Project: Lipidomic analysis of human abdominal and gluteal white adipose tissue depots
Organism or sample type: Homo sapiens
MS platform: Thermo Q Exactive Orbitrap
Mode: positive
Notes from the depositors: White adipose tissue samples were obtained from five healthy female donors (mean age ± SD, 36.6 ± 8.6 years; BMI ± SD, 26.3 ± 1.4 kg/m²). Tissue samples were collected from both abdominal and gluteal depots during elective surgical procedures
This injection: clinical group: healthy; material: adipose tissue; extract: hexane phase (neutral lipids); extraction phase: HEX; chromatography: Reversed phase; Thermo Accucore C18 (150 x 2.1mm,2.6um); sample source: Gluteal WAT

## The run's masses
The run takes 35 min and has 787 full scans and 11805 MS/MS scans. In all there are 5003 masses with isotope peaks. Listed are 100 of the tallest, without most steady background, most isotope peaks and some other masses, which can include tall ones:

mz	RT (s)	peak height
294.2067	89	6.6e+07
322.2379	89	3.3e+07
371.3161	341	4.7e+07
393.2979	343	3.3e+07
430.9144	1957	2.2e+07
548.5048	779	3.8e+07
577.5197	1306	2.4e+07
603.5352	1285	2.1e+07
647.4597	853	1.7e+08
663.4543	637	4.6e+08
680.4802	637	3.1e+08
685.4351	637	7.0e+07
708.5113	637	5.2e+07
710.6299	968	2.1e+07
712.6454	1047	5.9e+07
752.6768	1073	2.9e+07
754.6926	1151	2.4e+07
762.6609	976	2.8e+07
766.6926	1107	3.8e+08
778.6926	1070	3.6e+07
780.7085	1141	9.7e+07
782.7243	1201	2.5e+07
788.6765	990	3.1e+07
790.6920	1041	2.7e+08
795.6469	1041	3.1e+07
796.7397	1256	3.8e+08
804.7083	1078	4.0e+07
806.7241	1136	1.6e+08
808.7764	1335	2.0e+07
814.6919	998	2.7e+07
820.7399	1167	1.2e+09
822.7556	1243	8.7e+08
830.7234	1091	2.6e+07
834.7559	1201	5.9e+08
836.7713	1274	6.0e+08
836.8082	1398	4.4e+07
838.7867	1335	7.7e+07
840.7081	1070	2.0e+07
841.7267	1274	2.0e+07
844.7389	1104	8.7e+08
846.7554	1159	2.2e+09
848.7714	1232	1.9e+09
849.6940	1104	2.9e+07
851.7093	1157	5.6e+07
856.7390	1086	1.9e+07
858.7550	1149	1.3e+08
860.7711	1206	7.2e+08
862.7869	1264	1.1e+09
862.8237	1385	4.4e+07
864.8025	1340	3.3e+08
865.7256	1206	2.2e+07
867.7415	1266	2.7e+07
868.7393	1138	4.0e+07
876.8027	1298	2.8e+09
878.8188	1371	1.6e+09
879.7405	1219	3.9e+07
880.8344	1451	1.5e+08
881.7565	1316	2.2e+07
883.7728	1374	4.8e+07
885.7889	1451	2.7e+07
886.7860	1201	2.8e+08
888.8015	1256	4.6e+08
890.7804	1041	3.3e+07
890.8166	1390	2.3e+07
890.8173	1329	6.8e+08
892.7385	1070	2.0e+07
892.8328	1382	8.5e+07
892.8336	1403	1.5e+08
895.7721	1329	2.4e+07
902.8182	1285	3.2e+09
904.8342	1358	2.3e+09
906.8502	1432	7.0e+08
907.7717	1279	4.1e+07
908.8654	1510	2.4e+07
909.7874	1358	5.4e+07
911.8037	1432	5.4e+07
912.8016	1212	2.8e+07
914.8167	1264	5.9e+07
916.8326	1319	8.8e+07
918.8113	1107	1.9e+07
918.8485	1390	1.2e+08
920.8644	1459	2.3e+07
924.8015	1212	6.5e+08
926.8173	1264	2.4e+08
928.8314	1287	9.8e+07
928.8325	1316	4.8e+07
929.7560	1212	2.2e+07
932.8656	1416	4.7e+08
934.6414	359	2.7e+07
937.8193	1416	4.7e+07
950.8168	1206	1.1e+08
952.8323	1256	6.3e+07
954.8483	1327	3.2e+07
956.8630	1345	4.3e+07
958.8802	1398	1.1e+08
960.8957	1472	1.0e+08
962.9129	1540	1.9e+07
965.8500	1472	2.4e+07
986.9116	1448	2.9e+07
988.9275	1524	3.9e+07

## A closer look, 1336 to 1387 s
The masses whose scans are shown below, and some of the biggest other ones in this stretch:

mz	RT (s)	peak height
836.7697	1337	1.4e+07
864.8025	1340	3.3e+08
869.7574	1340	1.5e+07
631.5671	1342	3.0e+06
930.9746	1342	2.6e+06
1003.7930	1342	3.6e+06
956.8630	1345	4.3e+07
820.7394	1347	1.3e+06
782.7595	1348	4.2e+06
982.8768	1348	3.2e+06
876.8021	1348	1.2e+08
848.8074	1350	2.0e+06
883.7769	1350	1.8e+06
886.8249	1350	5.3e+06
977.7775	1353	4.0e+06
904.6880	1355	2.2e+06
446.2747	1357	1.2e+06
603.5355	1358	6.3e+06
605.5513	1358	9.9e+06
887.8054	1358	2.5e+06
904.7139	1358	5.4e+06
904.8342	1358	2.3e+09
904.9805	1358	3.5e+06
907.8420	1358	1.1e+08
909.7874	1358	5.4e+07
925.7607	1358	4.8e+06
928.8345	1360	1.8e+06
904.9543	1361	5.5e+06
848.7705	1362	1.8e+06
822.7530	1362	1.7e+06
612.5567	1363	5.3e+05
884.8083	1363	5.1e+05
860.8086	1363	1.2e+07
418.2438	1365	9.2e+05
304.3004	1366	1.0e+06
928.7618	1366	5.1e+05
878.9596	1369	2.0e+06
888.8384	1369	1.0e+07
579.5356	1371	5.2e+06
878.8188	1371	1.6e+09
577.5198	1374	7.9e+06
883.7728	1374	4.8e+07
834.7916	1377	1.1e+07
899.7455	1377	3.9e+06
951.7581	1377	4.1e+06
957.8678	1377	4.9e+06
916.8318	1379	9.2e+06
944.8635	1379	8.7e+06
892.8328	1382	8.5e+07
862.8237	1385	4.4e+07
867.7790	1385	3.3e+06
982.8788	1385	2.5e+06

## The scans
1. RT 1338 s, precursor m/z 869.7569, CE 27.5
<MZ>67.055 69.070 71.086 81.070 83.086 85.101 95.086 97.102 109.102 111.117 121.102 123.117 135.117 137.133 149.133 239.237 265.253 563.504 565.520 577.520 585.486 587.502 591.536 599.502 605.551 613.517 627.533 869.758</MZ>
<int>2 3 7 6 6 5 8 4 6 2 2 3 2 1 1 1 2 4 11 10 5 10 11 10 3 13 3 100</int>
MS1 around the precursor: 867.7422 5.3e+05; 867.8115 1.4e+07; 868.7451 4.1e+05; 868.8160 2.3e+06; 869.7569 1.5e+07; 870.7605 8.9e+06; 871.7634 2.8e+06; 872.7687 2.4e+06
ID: Ion C54H102NaO6+, likely [M+Na]+ of C54H102O6; structure open. (p = 0.93). Class: Glycerolipids.
Fragment ions: m/z 869.758 C54H102NaO6+ (precursor) | m/z 627.533 C39H72NaO4+ | m/z 613.517 C38H70NaO4+ | m/z 599.502 C37H68NaO4+ | m/z 587.502 C36H68NaO4+ | m/z 585.486 C36H66NaO4+ | m/z 265.253 C18H33O+ | m/z 239.237 C16H31O+ | m/z 137.133 C10H17+ | m/z 111.117 C8H15+ | m/z 109.102 C8H13+ | m/z 97.102 C7H13+ | m/z 95.086 C7H11+ | m/z 85.101 C6H13+ | m/z 83.086 C6H11+ | m/z 81.070 C6H9+ | m/z 71.086 C5H11+ | m/z 69.070 C5H9+ | m/z 67.055 C5H7+

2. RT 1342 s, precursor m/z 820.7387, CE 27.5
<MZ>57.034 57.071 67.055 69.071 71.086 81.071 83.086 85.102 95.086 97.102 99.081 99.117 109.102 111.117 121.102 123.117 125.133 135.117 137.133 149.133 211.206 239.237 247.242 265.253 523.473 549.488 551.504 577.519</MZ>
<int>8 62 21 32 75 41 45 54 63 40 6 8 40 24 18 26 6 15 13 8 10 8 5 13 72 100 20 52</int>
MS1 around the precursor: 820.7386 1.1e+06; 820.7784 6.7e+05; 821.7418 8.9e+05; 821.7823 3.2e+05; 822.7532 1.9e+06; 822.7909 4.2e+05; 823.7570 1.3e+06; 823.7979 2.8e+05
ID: Tentative composition C51H98NO6+.
Fragment ions: m/z 577.519 C37H69O4+ | m/z 551.504 C35H67O4+ | m/z 549.488 C35H65O4+ | m/z 523.473 C33H63O4+ | m/z 265.253 C18H33O+ | m/z 247.242 C18H31+ | m/z 239.237 C16H31O+ | m/z 211.206 C14H27O+ | m/z 137.133 C10H17+ | m/z 125.133 C9H17+ | m/z 111.117 C8H15+ | m/z 109.102 C8H13+ | m/z 99.117 C7H15+ | m/z 99.081 C6H11O+ | m/z 97.102 C7H13+ | m/z 95.086 C7H11+ | m/z 85.102 C6H13+ | m/z 83.086 C6H11+ | m/z 81.071 C6H9+ | m/z 71.086 C5H11+ | m/z 69.071 C5H9+ | m/z 67.055 C5H7+ | m/z 57.071 C4H9+ | m/z 57.034 C3H5O+

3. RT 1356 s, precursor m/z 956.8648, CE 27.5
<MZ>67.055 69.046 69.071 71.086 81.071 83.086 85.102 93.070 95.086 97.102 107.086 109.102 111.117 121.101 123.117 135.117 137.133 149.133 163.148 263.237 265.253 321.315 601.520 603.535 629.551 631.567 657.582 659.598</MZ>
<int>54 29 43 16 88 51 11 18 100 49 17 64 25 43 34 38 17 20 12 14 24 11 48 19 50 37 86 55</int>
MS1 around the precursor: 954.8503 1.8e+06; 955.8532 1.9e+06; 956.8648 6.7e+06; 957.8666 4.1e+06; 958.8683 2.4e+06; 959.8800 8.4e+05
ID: triacylglycerol; TG 58:4; C61H110O6; [M+NH4]+. Only the total of carbons and double bonds is known.
Fragment ions: m/z 659.598 C43H79O4+ | m/z 657.582 C43H77O4+ | m/z 631.567 C41H75O4+ | m/z 629.551 C41H73O4+ | m/z 603.535 C39H71O4+ | m/z 601.520 C39H69O4+ | m/z 321.315 C22H41O+ | m/z 265.253 C18H33O+ | m/z 263.237 C18H31O+ | m/z 163.148 C12H19+ | m/z 137.133 C10H17+ | m/z 111.117 C8H15+ | m/z 109.102 C8H13+ | m/z 107.086 C8H11+ | m/z 97.102 C7H13+ | m/z 95.086 C7H11+ | m/z 93.070 C7H9+ | m/z 85.102 C6H13+ | m/z 83.086 C6H11+ | m/z 81.071 C6H9+ | m/z 71.086 C5H11+ | m/z 69.071 C5H9+ | m/z 67.055 C5H7+

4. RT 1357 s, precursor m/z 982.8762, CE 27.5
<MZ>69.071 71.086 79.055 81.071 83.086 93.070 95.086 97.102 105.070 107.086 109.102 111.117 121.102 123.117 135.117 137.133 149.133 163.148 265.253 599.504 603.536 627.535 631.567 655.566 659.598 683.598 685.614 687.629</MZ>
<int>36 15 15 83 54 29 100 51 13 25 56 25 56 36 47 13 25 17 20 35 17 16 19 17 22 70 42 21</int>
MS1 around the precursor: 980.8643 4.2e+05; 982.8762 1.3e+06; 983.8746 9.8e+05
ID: Lipid: TG 60:5 (C63H112O6, [M+NH4]+).
Fragment ions: m/z 687.629 C45H83O4+ | m/z 685.614 C45H81O4+ | m/z 683.598 C45H79O4+ | m/z 659.598 C43H79O4+ | m/z 655.566 C43H75O4+ | m/z 631.567 C41H75O4+ | m/z 627.535 C41H71O4+ | m/z 603.536 C39H71O4+ | m/z 599.504 C39H67O4+ | m/z 265.253 C18H33O+ | m/z 163.148 C12H19+ | m/z 137.133 C10H17+ | m/z 111.117 C8H15+ | m/z 109.102 C8H13+ | m/z 107.086 C8H11+ | m/z 105.070 C8H9+ | m/z 97.102 C7H13+ | m/z 95.086 C7H11+ | m/z 93.070 C7H9+ | m/z 83.086 C6H11+ | m/z 81.071 C6H9+ | m/z 79.055 C6H7+ | m/z 71.086 C5H11+ | m/z 69.071 C5H9+

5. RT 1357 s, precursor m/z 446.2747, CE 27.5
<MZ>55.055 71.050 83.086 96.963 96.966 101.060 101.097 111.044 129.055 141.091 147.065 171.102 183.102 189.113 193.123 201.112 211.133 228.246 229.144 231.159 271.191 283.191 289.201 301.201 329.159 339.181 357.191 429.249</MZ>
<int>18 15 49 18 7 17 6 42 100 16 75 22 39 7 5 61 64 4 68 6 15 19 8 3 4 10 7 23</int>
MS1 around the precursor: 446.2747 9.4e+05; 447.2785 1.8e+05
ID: Ion C22H40NO8+, likely [M+NH4]+ of C22H36O8; structure open. (p = 0.92).
Fragment ions: m/z 429.249 C22H37O8+ | m/z 289.201 C15H29O5+ | m/z 283.191 C16H27O4+ | m/z 271.191 C15H27O4+ | m/z 231.159 C12H23O4+ | m/z 229.144 C12H21O4+ | m/z 211.133 C12H19O3+ | m/z 201.112 C10H17O4+ | m/z 193.123 C12H17O2+ | m/z 189.113 C9H17O4+ | m/z 183.102 C10H15O3+ | m/z 171.102 C9H15O3+ | m/z 147.065 C6H11O4+ | m/z 141.091 C8H13O2+ | m/z 129.055 C6H9O3+ | m/z 111.044 C6H7O2+ | m/z 101.097 C6H13O+ | m/z 101.060 C5H9O2+ | m/z 83.086 C6H11+ | m/z 71.050 C4H7O+ | m/z 55.055 C4H7+
Chance of each structure for C22H36O8 [M+NH4]+: O=C1CCCCC(=O)OCCCCOC(=O)CCCCC(=O)OCCCCCCO1 (in silico) (0.09) | CC1(C)COC(=O)CCCCC(=O)OCC(C)(C)COC(=O)CCCCC(=O)OC1 (0.04) | O=C1CCCCCCC(=O)OCCCCOC(=O)CCCCC(=O)OCCCCO1 (in silico) (0.03) | none of these (0.84)

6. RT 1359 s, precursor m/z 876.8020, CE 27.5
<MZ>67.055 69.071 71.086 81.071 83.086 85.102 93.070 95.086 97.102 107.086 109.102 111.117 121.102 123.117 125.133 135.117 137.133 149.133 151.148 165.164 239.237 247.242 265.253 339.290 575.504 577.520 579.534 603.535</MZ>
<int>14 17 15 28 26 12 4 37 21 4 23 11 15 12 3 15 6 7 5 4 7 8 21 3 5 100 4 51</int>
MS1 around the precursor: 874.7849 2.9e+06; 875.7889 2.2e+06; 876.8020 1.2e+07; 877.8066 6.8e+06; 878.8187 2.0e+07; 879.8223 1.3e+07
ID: Level 3: TG 52:2 | C55H102O6 | [M+NH4]+.
Fragment ions: m/z 603.535 C39H71O4+ | m/z 577.520 C37H69O4+ | m/z 575.504 C37H67O4+ | m/z 265.253 C18H33O+ | m/z 247.242 C18H31+ | m/z 239.237 C16H31O+ | m/z 151.148 C11H19+ | m/z 137.133 C10H17+ | m/z 111.117 C8H15+ | m/z 109.102 C8H13+ | m/z 107.086 C8H11+ | m/z 97.102 C7H13+ | m/z 95.086 C7H11+ | m/z 93.070 C7H9+ | m/z 85.102 C6H13+ | m/z 83.086 C6H11+ | m/z 81.071 C6H9+ | m/z 71.086 C5H11+ | m/z 69.071 C5H9+ | m/z 67.055 C5H7+

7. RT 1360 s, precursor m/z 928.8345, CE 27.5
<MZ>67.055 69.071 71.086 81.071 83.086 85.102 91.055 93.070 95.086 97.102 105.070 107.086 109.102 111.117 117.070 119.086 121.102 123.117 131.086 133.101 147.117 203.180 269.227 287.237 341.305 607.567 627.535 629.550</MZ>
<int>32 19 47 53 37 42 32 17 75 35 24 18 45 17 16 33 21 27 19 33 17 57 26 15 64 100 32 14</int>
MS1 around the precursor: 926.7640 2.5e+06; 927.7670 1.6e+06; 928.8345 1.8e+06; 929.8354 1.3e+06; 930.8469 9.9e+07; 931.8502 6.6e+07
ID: Lipid: TG 56:4 (C59H106O6, [M+NH4]+). Only the total of carbons and double bonds is known.
Fragment ions: m/z 627.535 C41H71O4+ | m/z 607.567 C39H75O4+ | m/z 341.305 C21H41O3+ | m/z 287.237 C20H31O+ | m/z 269.227 C20H29+ | m/z 203.180 C15H23+ | m/z 147.117 C11H15+ | m/z 133.101 C10H13+ | m/z 131.086 C10H11+ | m/z 119.086 C9H11+ | m/z 117.070 C9H9+ | m/z 111.117 C8H15+ | m/z 109.102 C8H13+ | m/z 107.086 C8H11+ | m/z 105.070 C8H9+ | m/z 97.102 C7H13+ | m/z 95.086 C7H11+ | m/z 93.070 C7H9+ | m/z 91.055 C7H7+ | m/z 85.102 C6H13+ | m/z 83.086 C6H11+ | m/z 81.071 C6H9+ | m/z 71.086 C5H11+ | m/z 69.071 C5H9+ | m/z 67.055 C5H7+

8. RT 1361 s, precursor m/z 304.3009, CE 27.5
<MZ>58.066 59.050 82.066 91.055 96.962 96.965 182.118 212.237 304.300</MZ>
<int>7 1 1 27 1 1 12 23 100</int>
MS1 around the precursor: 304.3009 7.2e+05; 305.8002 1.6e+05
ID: Benzododecinium, CCCCCCCCCCCC[N+](C)(C)Cc1ccccc1 or a close isomer (C21H38N, [M]+). (p = 0.99). Class: Benzene and substituted derivatives.
Fragment ions: m/z 304.300 C21H38N+ (precursor) | m/z 212.237 C14H30N+ | m/z 91.055 C7H7+ | m/z 58.066 C3H8N+

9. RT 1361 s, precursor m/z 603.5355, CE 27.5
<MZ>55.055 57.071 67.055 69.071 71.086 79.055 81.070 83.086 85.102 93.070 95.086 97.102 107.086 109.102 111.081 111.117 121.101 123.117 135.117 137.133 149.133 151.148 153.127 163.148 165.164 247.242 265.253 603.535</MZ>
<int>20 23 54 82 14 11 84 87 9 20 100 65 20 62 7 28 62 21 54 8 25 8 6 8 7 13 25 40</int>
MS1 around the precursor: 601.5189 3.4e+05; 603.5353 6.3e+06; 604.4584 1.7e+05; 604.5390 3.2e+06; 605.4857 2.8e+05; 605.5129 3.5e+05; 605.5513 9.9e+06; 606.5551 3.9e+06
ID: Composition C39H71O4+; not identified further. (p = 1.00). Class: Glycerolipids.
Fragment ions: m/z 603.535 C39H71O4+ (precursor) | m/z 165.164 C12H21+ | m/z 163.148 C12H19+ | m/z 153.127 C10H17O+ | m/z 151.148 C11H19+ | m/z 137.133 C10H17+ | m/z 111.117 C8H15+ | m/z 111.081 C7H11O+ | m/z 109.102 C8H13+ | m/z 107.086 C8H11+ | m/z 97.102 C7H13+ | m/z 95.086 C7H11+ | m/z 93.070 C7H9+ | m/z 85.102 C6H13+ | m/z 83.086 C6H11+ | m/z 81.070 C6H9+ | m/z 79.055 C6H7+ | m/z 71.086 C5H11+ | m/z 69.071 C5H9+ | m/z 67.055 C5H7+ | m/z 57.071 C4H9+ | m/z 55.055 C4H7+

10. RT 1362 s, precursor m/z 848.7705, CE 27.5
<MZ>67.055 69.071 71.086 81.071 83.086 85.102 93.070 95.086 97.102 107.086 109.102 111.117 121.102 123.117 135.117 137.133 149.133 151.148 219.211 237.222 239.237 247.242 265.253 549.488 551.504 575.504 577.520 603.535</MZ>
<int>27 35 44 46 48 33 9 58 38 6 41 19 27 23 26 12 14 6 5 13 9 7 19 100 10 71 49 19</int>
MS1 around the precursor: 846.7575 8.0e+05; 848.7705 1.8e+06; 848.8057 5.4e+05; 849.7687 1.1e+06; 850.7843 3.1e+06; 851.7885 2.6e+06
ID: Level 3: TG 50:2 | C53H98O6 | [M+NH4]+. Only the total of carbons and double bonds is known.
Fragment ions: m/z 603.535 C39H71O4+ | m/z 577.520 C37H69O4+ | m/z 575.504 C37H67O4+ | m/z 551.504 C35H67O4+ | m/z 549.488 C35H65O4+ | m/z 265.253 C18H33O+ | m/z 247.242 C18H31+ | m/z 239.237 C16H31O+ | m/z 237.222 C16H29O+ | m/z 219.211 C16H27+ | m/z 151.148 C11H19+ | m/z 137.133 C10H17+ | m/z 111.117 C8H15+ | m/z 109.102 C8H13+ | m/z 107.086 C8H11+ | m/z 97.102 C7H13+ | m/z 95.086 C7H11+ | m/z 93.070 C7H9+ | m/z 85.102 C6H13+ | m/z 83.086 C6H11+ | m/z 81.071 C6H9+ | m/z 71.086 C5H11+ | m/z 69.071 C5H9+ | m/z 67.055 C5H7+

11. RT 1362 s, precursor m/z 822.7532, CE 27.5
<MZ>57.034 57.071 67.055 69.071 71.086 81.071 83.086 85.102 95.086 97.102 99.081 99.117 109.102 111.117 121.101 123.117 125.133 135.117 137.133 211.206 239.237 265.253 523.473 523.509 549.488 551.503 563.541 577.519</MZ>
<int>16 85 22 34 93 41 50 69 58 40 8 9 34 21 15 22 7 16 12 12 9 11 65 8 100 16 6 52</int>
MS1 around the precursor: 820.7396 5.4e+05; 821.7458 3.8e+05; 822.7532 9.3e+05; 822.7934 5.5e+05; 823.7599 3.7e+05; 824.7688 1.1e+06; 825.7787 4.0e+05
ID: Lipid: TG 48:1 (C51H96O6, [M+NH4]+).
Fragment ions: m/z 577.519 C37H69O4+ | m/z 563.541 C37H71O3+ | m/z 549.488 C35H65O4+ | m/z 523.509 C34H67O3+ | m/z 523.473 C33H63O4+ | m/z 239.237 C16H31O+ | m/z 211.206 C14H27O+ | m/z 137.133 C10H17+ | m/z 125.133 C9H17+ | m/z 111.117 C8H15+ | m/z 109.102 C8H13+ | m/z 99.117 C7H15+ | m/z 99.081 C6H11O+ | m/z 97.102 C7H13+ | m/z 95.086 C7H11+ | m/z 85.102 C6H13+ | m/z 83.086 C6H11+ | m/z 81.071 C6H9+ | m/z 71.086 C5H11+ | m/z 69.071 C5H9+ | m/z 67.055 C5H7+ | m/z 57.071 C4H9+ | m/z 57.034 C3H5O+

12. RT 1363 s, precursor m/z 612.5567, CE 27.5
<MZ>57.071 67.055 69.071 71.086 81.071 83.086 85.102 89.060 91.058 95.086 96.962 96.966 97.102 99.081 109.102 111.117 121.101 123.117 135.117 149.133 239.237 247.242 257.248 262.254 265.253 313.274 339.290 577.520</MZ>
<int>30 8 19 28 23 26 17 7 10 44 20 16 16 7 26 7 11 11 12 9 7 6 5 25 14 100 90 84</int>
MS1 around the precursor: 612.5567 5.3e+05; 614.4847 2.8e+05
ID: Composition C37H74NO5+; not identified further. (p = 1.00). Class: Glycerolipids.
Fragment ions: m/z 577.520 C37H69O4+ | m/z 339.290 C21H39O3+ | m/z 313.274 C19H37O3+ | m/z 265.253 C18H33O+ | m/z 262.254 C18H32N+ | m/z 257.248 C16H33O2+ | m/z 247.242 C18H31+ | m/z 239.237 C16H31O+ | m/z 111.117 C8H15+ | m/z 109.102 C8H13+ | m/z 99.081 C6H11O+ | m/z 97.102 C7H13+ | m/z 95.086 C7H11+ | m/z 85.102 C6H13+ | m/z 83.086 C6H11+ | m/z 81.071 C6H9+ | m/z 71.086 C5H11+ | m/z 69.071 C5H9+ | m/z 67.055 C5H7+ | m/z 57.071 C4H9+

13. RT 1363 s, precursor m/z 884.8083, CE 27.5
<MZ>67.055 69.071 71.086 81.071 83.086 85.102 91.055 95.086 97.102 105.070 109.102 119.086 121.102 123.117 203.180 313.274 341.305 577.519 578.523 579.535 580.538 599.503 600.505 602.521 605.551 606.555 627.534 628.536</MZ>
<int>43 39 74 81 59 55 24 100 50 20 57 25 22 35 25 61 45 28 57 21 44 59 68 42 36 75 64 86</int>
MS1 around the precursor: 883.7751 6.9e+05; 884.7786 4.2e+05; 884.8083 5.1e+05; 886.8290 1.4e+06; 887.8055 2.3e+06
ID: Composition C57H106NO5+; not identified further. Another ion of the same compound would help confirm this. (p = 0.92).
Fragment ions: m/z 605.551 C39H73O4+ | m/z 579.535 C37H71O4+ | m/z 577.519 C37H69O4+ | m/z 341.305 C21H41O3+ | m/z 313.274 C19H37O3+ | m/z 203.180 C15H23+ | m/z 119.086 C9H11+ | m/z 109.102 C8H13+ | m/z 105.070 C8H9+ | m/z 97.102 C7H13+ | m/z 95.086 C7H11+ | m/z 91.055 C7H7+ | m/z 85.102 C6H13+ | m/z 83.086 C6H11+ | m/z 81.071 C6H9+ | m/z 71.086 C5H11+ | m/z 69.071 C5H9+ | m/z 67.055 C5H7+

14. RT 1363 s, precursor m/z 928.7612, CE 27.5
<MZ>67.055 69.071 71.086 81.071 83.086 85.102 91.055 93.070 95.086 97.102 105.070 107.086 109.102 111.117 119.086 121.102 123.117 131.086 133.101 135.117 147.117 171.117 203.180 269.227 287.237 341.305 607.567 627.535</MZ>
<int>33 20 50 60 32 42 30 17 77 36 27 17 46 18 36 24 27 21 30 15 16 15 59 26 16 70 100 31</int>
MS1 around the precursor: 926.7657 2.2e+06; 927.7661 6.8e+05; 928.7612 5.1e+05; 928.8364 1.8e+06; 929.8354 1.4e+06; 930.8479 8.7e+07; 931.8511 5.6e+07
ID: Tentative composition C57H102NO8+. The spectrum may be mixed.
Fragment ions: m/z 627.535 C41H71O4+ | m/z 607.567 C39H75O4+ | m/z 341.305 C21H41O3+ | m/z 287.237 C20H31O+ | m/z 269.227 C20H29+ | m/z 203.180 C15H23+ | m/z 171.117 C13H15+ | m/z 147.117 C11H15+ | m/z 133.101 C10H13+ | m/z 131.086 C10H11+ | m/z 119.086 C9H11+ | m/z 111.117 C8H15+ | m/z 109.102 C8H13+ | m/z 107.086 C8H11+ | m/z 105.070 C8H9+ | m/z 97.102 C7H13+ | m/z 95.086 C7H11+ | m/z 93.070 C7H9+ | m/z 91.055 C7H7+ | m/z 85.102 C6H13+ | m/z 83.086 C6H11+ | m/z 81.071 C6H9+ | m/z 71.086 C5H11+ | m/z 69.071 C5H9+ | m/z 67.055 C5H7+

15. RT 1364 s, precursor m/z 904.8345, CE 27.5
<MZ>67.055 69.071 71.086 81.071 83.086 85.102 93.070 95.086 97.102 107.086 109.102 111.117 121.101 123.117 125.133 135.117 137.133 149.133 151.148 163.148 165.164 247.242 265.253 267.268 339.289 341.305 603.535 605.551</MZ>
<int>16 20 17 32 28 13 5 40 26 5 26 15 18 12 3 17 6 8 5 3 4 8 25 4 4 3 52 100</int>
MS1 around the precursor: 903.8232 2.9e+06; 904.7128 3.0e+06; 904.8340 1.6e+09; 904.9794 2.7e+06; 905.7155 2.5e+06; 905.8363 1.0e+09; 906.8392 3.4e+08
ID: [M+NH4]+ of TG 54:2, C57H106O6 (rule-based lipid annotation). Only the total of carbons and double bonds is known.
Fragment ions: m/z 605.551 C39H73O4+ | m/z 603.535 C39H71O4+ | m/z 339.289 C21H39O3+ | m/z 267.268 C18H35O+ | m/z 265.253 C18H33O+ | m/z 247.242 C18H31+ | m/z 151.148 C11H19+ | m/z 137.133 C10H17+ | m/z 111.117 C8H15+ | m/z 109.102 C8H13+ | m/z 107.086 C8H11+ | m/z 97.102 C7H13+ | m/z 95.086 C7H11+ | m/z 93.070 C7H9+ | m/z 85.102 C6H13+ | m/z 83.086 C6H11+ | m/z 81.071 C6H9+ | m/z 71.086 C5H11+ | m/z 69.071 C5H9+ | m/z 67.055 C5H7+

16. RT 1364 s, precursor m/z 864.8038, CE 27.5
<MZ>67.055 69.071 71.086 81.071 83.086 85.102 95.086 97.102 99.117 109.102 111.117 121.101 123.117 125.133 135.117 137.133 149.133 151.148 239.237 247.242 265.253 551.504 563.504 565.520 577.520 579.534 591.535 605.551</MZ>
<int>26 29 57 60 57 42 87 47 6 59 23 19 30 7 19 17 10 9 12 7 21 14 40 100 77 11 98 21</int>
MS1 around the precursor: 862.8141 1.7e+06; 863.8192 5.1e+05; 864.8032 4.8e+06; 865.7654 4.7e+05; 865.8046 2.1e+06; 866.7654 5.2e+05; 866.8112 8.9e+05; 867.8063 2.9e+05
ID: This mass peaks at the same time as that of scan 1, and together they fit one molecule, C54H102O6, as [M+Na]+ there and [M+NH4]+ here. Lipid: TG 51:1 (C54H102O6, [M+NH4]+). Only the total of carbons and double bonds is known.
Fragment ions: m/z 605.551 C39H73O4+ | m/z 591.535 C38H71O4+ | m/z 577.520 C37H69O4+ | m/z 565.520 C36H69O4+ | m/z 563.504 C36H67O4+ | m/z 551.504 C35H67O4+ | m/z 265.253 C18H33O+ | m/z 247.242 C18H31+ | m/z 239.237 C16H31O+ | m/z 151.148 C11H19+ | m/z 137.133 C10H17+ | m/z 125.133 C9H17+ | m/z 111.117 C8H15+ | m/z 109.102 C8H13+ | m/z 99.117 C7H15+ | m/z 97.102 C7H13+ | m/z 95.086 C7H11+ | m/z 85.102 C6H13+ | m/z 83.086 C6H11+ | m/z 81.071 C6H9+ | m/z 71.086 C5H11+ | m/z 69.071 C5H9+ | m/z 67.055 C5H7+

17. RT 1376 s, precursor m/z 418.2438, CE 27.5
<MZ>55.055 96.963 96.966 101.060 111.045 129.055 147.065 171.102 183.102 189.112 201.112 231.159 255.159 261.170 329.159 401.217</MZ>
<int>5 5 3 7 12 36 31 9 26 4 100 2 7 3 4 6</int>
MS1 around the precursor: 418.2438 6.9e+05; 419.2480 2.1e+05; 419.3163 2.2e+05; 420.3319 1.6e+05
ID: Composition C20H36NO8+; not identified further. (p = 1.00).
Fragment ions: m/z 401.217 C20H33O8+ | m/z 255.159 C14H23O4+ | m/z 201.112 C10H17O4+ | m/z 189.112 C9H17O4+ | m/z 183.102 C10H15O3+ | m/z 171.102 C9H15O3+ | m/z 147.065 C6H11O4+ | m/z 129.055 C6H9O3+ | m/z 111.045 C6H7O2+ | m/z 101.060 C5H9O2+ | m/z 55.055 C4H7+

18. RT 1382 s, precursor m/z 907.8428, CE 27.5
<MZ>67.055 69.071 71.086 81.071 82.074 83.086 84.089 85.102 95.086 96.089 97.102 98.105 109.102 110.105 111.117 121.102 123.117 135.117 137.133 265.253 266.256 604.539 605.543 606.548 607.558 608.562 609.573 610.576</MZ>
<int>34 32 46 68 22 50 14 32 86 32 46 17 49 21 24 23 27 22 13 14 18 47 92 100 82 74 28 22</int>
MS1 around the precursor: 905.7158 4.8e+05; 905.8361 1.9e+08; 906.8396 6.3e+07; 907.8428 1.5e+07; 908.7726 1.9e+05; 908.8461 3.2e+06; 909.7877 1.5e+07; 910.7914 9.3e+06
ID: Composition C56H111N2O6+; not identified further. Another ion of the same compound would help confirm this. (p = 0.95).
Fragment ions: m/z 608.562 C38H74NO4+ | m/z 606.548 C38H72NO4+ | m/z 265.253 C18H33O+ | m/z 137.133 C10H17+ | m/z 111.117 C8H15+ | m/z 109.102 C8H13+ | m/z 97.102 C7H13+ | m/z 95.086 C7H11+ | m/z 85.102 C6H13+ | m/z 83.086 C6H11+ | m/z 81.071 C6H9+ | m/z 71.086 C5H11+ | m/z 69.071 C5H9+ | m/z 67.055 C5H7+

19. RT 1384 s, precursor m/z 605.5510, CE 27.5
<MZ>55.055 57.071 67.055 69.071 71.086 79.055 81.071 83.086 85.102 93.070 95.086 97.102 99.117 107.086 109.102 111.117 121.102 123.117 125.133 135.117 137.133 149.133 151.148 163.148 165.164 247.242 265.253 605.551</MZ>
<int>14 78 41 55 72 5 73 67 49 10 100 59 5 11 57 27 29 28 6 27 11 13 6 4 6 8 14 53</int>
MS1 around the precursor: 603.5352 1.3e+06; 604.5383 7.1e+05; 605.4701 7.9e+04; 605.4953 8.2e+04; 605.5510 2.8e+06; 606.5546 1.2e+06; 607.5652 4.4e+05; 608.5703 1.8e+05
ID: This mass peaks at the same time as that of scan 15, which has this ion among its fragments, so it may be a piece formed before the scan. From this scan alone: Composition C39H73O4+; not identified further. (p = 1.00). Class: Glycerolipids.
Fragment ions: m/z 605.551 C39H73O4+ (precursor) | m/z 265.253 C18H33O+ | m/z 247.242 C18H31+ | m/z 165.164 C12H21+ | m/z 151.148 C11H19+ | m/z 137.133 C10H17+ | m/z 125.133 C9H17+ | m/z 111.117 C8H15+ | m/z 109.102 C8H13+ | m/z 107.086 C8H11+ | m/z 99.117 C7H15+ | m/z 97.102 C7H13+ | m/z 95.086 C7H11+ | m/z 93.070 C7H9+ | m/z 85.102 C6H13+ | m/z 83.086 C6H11+ | m/z 81.071 C6H9+ | m/z 79.055 C6H7+ | m/z 71.086 C5H11+ | m/z 69.071 C5H9+ | m/z 67.055 C5H7+ | m/z 57.071 C4H9+ | m/z 55.055 C4H7+

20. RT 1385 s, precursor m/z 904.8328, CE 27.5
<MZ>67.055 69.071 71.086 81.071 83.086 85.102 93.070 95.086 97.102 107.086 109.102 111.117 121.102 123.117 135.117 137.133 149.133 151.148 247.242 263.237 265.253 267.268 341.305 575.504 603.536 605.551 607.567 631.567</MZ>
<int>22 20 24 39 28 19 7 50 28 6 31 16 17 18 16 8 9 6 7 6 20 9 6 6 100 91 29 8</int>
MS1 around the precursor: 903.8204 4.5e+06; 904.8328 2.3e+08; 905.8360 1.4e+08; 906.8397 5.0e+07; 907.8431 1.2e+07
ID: triacylglycerol; TG 54:2; C57H106O6; [M+NH4]+. Only the total of carbons and double bonds is known.
Fragment ions: m/z 631.567 C41H75O4+ | m/z 607.567 C39H75O4+ | m/z 605.551 C39H73O4+ | m/z 603.536 C39H71O4+ | m/z 575.504 C37H67O4+ | m/z 341.305 C21H41O3+ | m/z 267.268 C18H35O+ | m/z 265.253 C18H33O+ | m/z 263.237 C18H31O+ | m/z 247.242 C18H31+ | m/z 151.148 C11H19+ | m/z 137.133 C10H17+ | m/z 111.117 C8H15+ | m/z 109.102 C8H13+ | m/z 107.086 C8H11+ | m/z 97.102 C7H13+ | m/z 95.086 C7H11+ | m/z 93.070 C7H9+ | m/z 85.102 C6H13+ | m/z 83.086 C6H11+ | m/z 81.071 C6H9+ | m/z 71.086 C5H11+ | m/z 69.071 C5H9+ | m/z 67.055 C5H7+

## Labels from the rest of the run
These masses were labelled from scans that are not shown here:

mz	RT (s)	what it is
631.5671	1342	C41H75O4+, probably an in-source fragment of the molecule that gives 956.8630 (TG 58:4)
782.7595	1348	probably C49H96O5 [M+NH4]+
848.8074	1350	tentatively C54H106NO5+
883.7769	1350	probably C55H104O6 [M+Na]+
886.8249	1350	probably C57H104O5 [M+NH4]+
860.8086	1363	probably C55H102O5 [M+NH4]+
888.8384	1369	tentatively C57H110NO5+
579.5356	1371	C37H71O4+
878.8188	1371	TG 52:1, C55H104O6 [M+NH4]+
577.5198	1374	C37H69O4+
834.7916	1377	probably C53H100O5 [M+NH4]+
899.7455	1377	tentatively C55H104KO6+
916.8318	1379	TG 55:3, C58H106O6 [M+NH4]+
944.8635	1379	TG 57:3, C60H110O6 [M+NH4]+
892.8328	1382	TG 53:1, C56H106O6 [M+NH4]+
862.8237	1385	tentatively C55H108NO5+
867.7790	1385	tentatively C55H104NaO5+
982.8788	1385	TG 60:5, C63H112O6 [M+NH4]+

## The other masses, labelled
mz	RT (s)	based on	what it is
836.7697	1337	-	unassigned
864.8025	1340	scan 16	TG 51:1, C54H102O6 [M+NH4]+
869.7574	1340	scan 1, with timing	probably [M+Na]+ of the molecule that gives 864.8025 (TG 51:1)
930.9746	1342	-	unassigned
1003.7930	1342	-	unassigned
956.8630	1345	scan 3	TG 58:4, C61H110O6 [M+NH4]+
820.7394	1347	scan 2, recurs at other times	tentatively C51H98NO6+ (perhaps background, or a peak's tail)
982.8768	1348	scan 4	TG 60:5, C63H112O6 [M+NH4]+
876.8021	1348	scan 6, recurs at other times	TG 52:2, C55H102O6 [M+NH4]+ (perhaps background, or a peak's tail)
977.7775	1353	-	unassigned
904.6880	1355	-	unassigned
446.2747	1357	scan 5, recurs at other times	probably C22H36O8 [M+NH4]+ (perhaps background, or a peak's tail)
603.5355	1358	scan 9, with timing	C39H71O4+, probably an in-source fragment of the molecule that gives 904.8342 (TG 54:2)
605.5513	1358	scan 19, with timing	C39H73O4+, probably an in-source fragment of the molecule that gives 904.8342 (TG 54:2)
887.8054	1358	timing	probably [M+H]+ of the molecule that gives 904.8342 (TG 54:2)
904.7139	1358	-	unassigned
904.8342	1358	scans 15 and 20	TG 54:2, C57H106O6 [M+NH4]+
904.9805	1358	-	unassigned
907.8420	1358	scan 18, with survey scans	probably an isotope peak of 904.8342, and not the ion that its scan alone suggests
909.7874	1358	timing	probably [M+Na]+ of the molecule that gives 904.8342 (TG 54:2)
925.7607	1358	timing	probably [M+K]+ of the molecule that gives 904.8342 (TG 54:2)
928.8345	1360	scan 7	TG 56:4, C59H106O6 [M+NH4]+
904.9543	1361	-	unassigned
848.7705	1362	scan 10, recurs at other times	TG 50:2, C53H98O6 [M+NH4]+ (perhaps background, or a peak's tail)
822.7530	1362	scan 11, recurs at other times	TG 48:1, C51H96O6 [M+NH4]+ (perhaps background, or a peak's tail)
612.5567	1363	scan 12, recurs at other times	C37H74NO5+ (perhaps background, or a peak's tail)
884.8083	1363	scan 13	probably C57H106NO5+
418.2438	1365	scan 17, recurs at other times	C20H36NO8+ (perhaps background, or a peak's tail)
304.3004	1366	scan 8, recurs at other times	Benzododecinium or an isomer, C21H38N [M]+, usually a lab contaminant (perhaps background, or a peak's tail)
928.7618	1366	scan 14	tentatively C57H102NO8+ (the spectrum may be mixed)
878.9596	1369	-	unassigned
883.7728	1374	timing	probably [M+Na]+ of the molecule that gives 878.8188 (TG 52:1)
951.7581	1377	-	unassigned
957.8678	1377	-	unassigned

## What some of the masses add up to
- At 1340 s, 2 masses probably come from one molecule, TG 51:1 (C54H102O6): 864.8025 [M+NH4]+ and 869.7574 [M+Na]+.
- At 1345 s, 2 masses probably come from one molecule, TG 58:4 (C61H110O6): 956.8630 [M+NH4]+ and 631.5671 fragment.
- At 1358 s, 6 masses probably come from one molecule, TG 54:2 (C57H106O6): 904.8342 [M+NH4]+, 887.8054 [M+H]+, 909.7874 [M+Na]+, 925.7607 [M+K]+, 603.5355 fragment and 605.5513 fragment.
- At 1371 s, 2 masses probably come from one molecule, TG 52:1 (C55H104O6): 878.8188 [M+NH4]+ and 883.7728 [M+Na]+.